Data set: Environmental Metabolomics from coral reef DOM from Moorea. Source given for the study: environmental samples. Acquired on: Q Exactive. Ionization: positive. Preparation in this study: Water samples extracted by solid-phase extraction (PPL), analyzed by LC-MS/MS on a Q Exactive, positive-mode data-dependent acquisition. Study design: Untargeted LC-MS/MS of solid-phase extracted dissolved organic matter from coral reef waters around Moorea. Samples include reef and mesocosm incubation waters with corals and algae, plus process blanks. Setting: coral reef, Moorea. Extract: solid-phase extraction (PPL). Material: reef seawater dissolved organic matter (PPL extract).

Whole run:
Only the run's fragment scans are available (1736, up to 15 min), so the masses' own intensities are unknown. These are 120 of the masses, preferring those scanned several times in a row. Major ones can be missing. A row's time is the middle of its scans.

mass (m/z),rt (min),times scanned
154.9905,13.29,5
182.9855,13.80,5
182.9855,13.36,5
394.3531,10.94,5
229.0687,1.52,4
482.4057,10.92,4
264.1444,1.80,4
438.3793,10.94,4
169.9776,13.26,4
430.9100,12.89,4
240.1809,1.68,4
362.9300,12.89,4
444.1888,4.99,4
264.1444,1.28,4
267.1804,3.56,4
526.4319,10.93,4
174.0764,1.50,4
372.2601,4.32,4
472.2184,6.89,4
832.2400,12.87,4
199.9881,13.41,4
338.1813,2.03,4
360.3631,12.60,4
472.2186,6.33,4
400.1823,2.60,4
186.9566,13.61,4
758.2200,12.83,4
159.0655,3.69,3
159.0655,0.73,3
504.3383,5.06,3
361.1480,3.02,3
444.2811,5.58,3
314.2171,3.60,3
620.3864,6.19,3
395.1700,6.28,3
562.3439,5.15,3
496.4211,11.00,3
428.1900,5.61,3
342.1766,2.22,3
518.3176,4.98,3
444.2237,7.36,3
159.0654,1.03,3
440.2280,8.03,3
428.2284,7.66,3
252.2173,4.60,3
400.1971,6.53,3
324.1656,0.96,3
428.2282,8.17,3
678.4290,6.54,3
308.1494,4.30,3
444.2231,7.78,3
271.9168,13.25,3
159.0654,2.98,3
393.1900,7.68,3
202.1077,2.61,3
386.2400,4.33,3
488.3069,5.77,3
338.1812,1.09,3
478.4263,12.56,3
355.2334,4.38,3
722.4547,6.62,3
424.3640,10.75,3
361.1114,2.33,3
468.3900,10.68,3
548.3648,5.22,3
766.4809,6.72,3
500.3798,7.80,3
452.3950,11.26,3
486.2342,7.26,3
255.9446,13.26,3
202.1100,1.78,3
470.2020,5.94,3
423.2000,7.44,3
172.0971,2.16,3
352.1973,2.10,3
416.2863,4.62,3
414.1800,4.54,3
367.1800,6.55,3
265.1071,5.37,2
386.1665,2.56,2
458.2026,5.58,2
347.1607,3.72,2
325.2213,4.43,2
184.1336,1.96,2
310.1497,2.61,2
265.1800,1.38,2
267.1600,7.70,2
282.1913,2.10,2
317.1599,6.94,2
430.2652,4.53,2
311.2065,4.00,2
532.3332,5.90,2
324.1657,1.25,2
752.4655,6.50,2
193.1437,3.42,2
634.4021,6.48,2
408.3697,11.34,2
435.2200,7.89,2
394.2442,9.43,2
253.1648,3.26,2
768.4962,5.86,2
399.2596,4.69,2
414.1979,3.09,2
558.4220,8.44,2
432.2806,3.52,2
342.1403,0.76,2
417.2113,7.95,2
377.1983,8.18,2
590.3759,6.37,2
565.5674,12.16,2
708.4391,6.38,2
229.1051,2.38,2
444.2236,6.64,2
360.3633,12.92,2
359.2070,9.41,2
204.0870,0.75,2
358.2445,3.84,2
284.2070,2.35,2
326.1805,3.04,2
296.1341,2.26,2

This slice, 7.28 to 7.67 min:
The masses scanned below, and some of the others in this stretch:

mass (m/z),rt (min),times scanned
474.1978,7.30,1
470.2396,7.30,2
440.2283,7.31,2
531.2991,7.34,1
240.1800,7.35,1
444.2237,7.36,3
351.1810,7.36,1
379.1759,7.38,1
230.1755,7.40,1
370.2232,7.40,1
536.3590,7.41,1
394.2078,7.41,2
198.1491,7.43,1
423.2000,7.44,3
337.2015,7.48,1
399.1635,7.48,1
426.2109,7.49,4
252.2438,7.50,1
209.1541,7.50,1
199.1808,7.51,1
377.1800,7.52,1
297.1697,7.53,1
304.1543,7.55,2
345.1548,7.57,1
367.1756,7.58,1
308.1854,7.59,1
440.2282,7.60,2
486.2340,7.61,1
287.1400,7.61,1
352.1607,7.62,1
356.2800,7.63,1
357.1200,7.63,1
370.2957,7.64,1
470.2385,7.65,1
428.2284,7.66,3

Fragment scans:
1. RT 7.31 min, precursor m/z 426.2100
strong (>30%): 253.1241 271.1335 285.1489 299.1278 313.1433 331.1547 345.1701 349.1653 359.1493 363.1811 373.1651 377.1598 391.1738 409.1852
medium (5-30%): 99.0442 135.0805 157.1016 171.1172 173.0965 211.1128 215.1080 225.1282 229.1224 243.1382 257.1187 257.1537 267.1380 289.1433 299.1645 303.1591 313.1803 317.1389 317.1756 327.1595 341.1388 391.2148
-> Precursor loses H2O + NH3 to 391.1738. Assigned ions: 409.1852 C21H29O8+, 377.1598 C20H25O7+, 359.1493 C20H23O6+, 345.1701 C20H25O5+, 331.1547 C19H23O5+, 313.1433 C19H21O4+. Likely formula C21H28O8 ([M+NH4]+, ion C21H32NO8+). (p = 0.95)

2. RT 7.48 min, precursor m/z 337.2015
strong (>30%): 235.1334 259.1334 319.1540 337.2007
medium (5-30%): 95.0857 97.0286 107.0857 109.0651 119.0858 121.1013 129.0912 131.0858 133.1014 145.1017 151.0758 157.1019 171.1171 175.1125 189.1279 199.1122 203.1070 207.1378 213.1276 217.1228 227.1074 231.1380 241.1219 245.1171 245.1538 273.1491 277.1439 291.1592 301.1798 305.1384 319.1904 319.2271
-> Peaks explained: 259.1334 C16H19O3+, 235.1334 C14H19O3+, 217.1228 C14H17O2+, 171.1171 C13H15+, 151.0758 C9H11O2+, 97.0286 C5H5O2+. Ion formula C19H29O5+; adduct and structure open. (p = 0.99)

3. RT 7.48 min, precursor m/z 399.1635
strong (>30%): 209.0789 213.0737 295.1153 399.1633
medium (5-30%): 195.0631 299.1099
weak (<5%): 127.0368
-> Assigned product ions: 299.1099 C12H20NaO7+, 295.1153 C13H20NaO6+, 213.0737 C8H14NaO5+, 209.0789 C9H14NaO4+. Likely formula C17H28O9 ([M+Na]+, ion C17H28NaO9+). (p = 0.99).
Candidates for C17H28O9 [M+Na]+, with the chance of each:
  COC(=O)CC(C)OC(=O)CC(C)OC(=O)CC(C)OC(=O)CC(C)O (in silico) 20%
  something else 80%

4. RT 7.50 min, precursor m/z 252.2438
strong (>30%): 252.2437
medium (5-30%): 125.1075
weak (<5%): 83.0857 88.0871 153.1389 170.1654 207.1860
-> Precursor loses C2H7N to 207.1860. [M+H]+ of C15H29N3; best candidate, uncertain: 2,3-dicyclohexyl-1,1-dimethylguanidine, CN(C)C(=NC1CCCCC1)NC1CCCCC1. (p = 0.51). Class: Organonitrogen compounds.
Candidates for C15H29N3 [M+H]+, with the chance of each:
  2,3-dicyclohexyl-1,1-dimethylguanidine, CN(C)C(=NC1CCCCC1)NC1CCCCC1 51%
  something else 49%

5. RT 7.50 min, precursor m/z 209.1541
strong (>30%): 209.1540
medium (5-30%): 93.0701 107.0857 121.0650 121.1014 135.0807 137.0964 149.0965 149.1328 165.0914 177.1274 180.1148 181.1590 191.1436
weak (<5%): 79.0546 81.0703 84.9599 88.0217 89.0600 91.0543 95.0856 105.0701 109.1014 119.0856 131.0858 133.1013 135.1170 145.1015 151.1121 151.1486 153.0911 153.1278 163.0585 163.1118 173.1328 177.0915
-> Ion formula C13H21O2+; adduct and structure open. (p = 1.00)

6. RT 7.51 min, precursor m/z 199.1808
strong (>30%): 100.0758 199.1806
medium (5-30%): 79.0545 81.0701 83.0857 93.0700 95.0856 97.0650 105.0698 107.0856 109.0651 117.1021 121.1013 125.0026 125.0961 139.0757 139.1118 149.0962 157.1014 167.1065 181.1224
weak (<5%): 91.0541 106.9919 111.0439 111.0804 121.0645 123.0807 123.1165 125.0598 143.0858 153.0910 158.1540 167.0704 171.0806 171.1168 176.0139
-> Assigned ions: 121.1013 C9H13+, 107.0856 C8H11+, 100.0758 C5H10NO+, 97.0650 C6H9O+, 93.0700 C7H9+, 83.0857 C6H11+. Likely formula C11H22N2O ([M+H]+, ion C11H23N2O+). (p = 0.94)

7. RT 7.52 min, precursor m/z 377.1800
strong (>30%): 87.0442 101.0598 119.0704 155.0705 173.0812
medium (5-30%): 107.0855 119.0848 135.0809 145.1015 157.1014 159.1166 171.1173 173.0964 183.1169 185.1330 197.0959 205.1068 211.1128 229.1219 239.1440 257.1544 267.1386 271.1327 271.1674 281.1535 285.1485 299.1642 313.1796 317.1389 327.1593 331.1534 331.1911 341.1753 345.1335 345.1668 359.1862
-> Likely formula C17H28O9 ([M+H]+, ion C17H29O9+). (p = 0.95) Class: Carboxylic acids and derivatives.

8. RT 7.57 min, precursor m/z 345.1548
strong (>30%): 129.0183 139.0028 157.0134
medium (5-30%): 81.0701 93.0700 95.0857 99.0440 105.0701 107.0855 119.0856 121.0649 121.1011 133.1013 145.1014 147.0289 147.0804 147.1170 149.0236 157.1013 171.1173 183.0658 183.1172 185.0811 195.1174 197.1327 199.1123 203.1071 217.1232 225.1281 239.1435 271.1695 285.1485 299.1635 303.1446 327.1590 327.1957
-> Likely formula C16H24O8 ([M+H]+, ion C16H25O8+). This scan alone may not settle the call. (p = 0.83).
Candidates, with the chance of each:
  1,4,11,14-tetraoxacycloicosane-5,10,15,20-tetrone, O=C1CCCCC(=O)OCCOC(=O)CCCCC(=O)OCCO1 as [M+H]+ 22%
  O=C(O)CCCCC(=O)OCCOCCOC(=O)CCCCC(=O)O as [M+H-H2O]+ 4%
  something else 74%

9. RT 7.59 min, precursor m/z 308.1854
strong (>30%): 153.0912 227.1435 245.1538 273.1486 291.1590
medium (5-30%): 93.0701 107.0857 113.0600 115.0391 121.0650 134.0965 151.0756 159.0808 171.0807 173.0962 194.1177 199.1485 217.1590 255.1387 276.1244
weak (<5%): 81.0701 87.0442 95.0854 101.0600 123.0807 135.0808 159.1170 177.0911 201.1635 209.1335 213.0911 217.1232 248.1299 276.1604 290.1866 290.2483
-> Likely formula C17H22O4 ([M+NH4]+, ion C17H26NO4+). (p = 0.98)

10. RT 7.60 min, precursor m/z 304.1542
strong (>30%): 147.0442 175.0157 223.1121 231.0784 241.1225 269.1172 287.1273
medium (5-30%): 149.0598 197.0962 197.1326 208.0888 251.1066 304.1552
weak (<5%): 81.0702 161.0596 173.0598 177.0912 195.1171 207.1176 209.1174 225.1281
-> Assigned product ions: 287.1273 C17H19O4+, 269.1172 C17H17O3+, 223.1121 C16H15O+. Likely formula C17H18O4 ([M+NH4]+, ion C17H22NO4+). (p = 0.94)

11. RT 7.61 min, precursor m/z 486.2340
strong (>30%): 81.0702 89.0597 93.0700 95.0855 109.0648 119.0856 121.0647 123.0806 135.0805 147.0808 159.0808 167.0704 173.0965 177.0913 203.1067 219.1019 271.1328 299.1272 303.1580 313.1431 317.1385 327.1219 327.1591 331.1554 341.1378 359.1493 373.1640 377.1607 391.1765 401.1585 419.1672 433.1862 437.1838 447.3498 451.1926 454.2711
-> Likely formula C23H32O10 ([M+NH4]+, ion C23H36NO10+). (p = 0.94)

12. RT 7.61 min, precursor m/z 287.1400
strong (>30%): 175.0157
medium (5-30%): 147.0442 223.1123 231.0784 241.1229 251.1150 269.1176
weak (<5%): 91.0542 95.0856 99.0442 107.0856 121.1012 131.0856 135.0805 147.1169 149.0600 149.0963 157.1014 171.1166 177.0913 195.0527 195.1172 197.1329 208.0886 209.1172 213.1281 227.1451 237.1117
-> Precursor loses C4H8 to 231.0784. Tentative composition C14H24O4P+. (p = 0.75).
Candidates for C14H23O4P [M+H]+, with the chance of each:
  dibutyl phenyl phosphate, CCCCOP(=O)(OCCCC)Oc1ccccc1 12%
  something else 88%

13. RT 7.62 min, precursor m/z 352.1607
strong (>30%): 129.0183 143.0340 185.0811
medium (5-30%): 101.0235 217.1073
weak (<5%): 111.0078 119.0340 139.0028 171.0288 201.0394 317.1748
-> Peaks explained: 217.1073 C10H17O5+, 185.0811 C9H13O4+, 143.0340 C6H7O4+, 129.0183 C5H5O4+, 111.0078 C5H3O3+, 101.0235 C4H5O3+. [M+NH4]+ of C14H22O9; a weak lead is CCCCOC(=O)COC(=O)CC(O)(CC(=O)OC)C(=O)OC or something close to it. (p = 0.53)

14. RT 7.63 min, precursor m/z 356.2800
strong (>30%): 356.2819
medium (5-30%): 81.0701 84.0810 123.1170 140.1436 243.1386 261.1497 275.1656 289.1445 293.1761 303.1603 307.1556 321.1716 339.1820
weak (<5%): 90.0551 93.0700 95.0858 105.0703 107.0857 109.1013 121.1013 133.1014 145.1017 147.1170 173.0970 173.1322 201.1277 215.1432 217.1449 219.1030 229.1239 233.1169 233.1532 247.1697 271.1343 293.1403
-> Likely formula C20H37NO4 ([M+H]+, ion C20H38NO4+).

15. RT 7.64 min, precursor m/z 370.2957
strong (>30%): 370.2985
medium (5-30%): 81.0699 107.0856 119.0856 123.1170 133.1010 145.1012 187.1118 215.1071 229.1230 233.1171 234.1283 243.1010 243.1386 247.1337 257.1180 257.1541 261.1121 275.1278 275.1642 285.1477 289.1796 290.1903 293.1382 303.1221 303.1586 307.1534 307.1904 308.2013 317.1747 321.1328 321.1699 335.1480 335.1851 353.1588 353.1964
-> Small ions: 145.1012 C11H13+, 123.1170 C9H15+, 119.0856 C9H11+, 107.0856 C8H11+, 81.0699 C6H9+. No formula scored well. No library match.

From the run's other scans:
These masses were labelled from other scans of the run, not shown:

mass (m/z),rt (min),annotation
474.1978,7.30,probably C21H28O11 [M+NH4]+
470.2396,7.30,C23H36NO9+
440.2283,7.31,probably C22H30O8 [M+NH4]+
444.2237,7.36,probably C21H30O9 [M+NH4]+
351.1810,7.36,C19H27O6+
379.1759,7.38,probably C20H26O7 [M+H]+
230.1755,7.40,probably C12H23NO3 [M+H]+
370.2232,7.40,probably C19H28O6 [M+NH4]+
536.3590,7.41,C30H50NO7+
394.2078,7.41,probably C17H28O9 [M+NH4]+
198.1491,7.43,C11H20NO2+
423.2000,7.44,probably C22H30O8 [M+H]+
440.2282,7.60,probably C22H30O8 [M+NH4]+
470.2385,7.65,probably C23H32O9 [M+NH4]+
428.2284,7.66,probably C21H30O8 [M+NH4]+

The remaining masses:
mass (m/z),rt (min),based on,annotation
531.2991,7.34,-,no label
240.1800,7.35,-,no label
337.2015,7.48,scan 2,C19H29O5+
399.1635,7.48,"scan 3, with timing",probably [M+Na]+ of the molecule that gives 377.1800 (C17H28O9)
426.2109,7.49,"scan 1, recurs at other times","probably C21H28O8 [M+NH4]+ (perhaps background, or a peak's tail)"
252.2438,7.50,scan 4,"tentatively 2,3-dicyclohexyl-1,1-dimethylguanidine, C15H29N3 [M+H]+, usually a lab contaminant"
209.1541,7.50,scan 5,C13H21O2+
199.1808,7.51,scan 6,probably C11H22N2O [M+H]+
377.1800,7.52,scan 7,probably C17H28O9 [M+H]+
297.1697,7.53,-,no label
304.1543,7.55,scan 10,probably C17H18O4 [M+NH4]+
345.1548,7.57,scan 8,probably C16H24O8 [M+H]+
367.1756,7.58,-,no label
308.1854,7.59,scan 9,probably C17H22O4 [M+NH4]+
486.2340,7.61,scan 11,probably C23H32O10 [M+NH4]+
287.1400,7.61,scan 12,tentatively C14H24O4P+
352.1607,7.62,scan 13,"tentatively CCCCOC(=O)COC(=O)CC(O)(CC(=O)OC)C(=O)OC or an isomer, C14H22O9 [M+NH4]+, usually a lab contaminant"
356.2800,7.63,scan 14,probably C20H37NO4 [M+H]+
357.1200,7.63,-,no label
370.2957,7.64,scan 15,no label

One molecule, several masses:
- At 7.52 min, 2 masses probably come from one molecule, C17H28O9: 377.1800 [M+H]+ and 399.1635 [M+Na]+.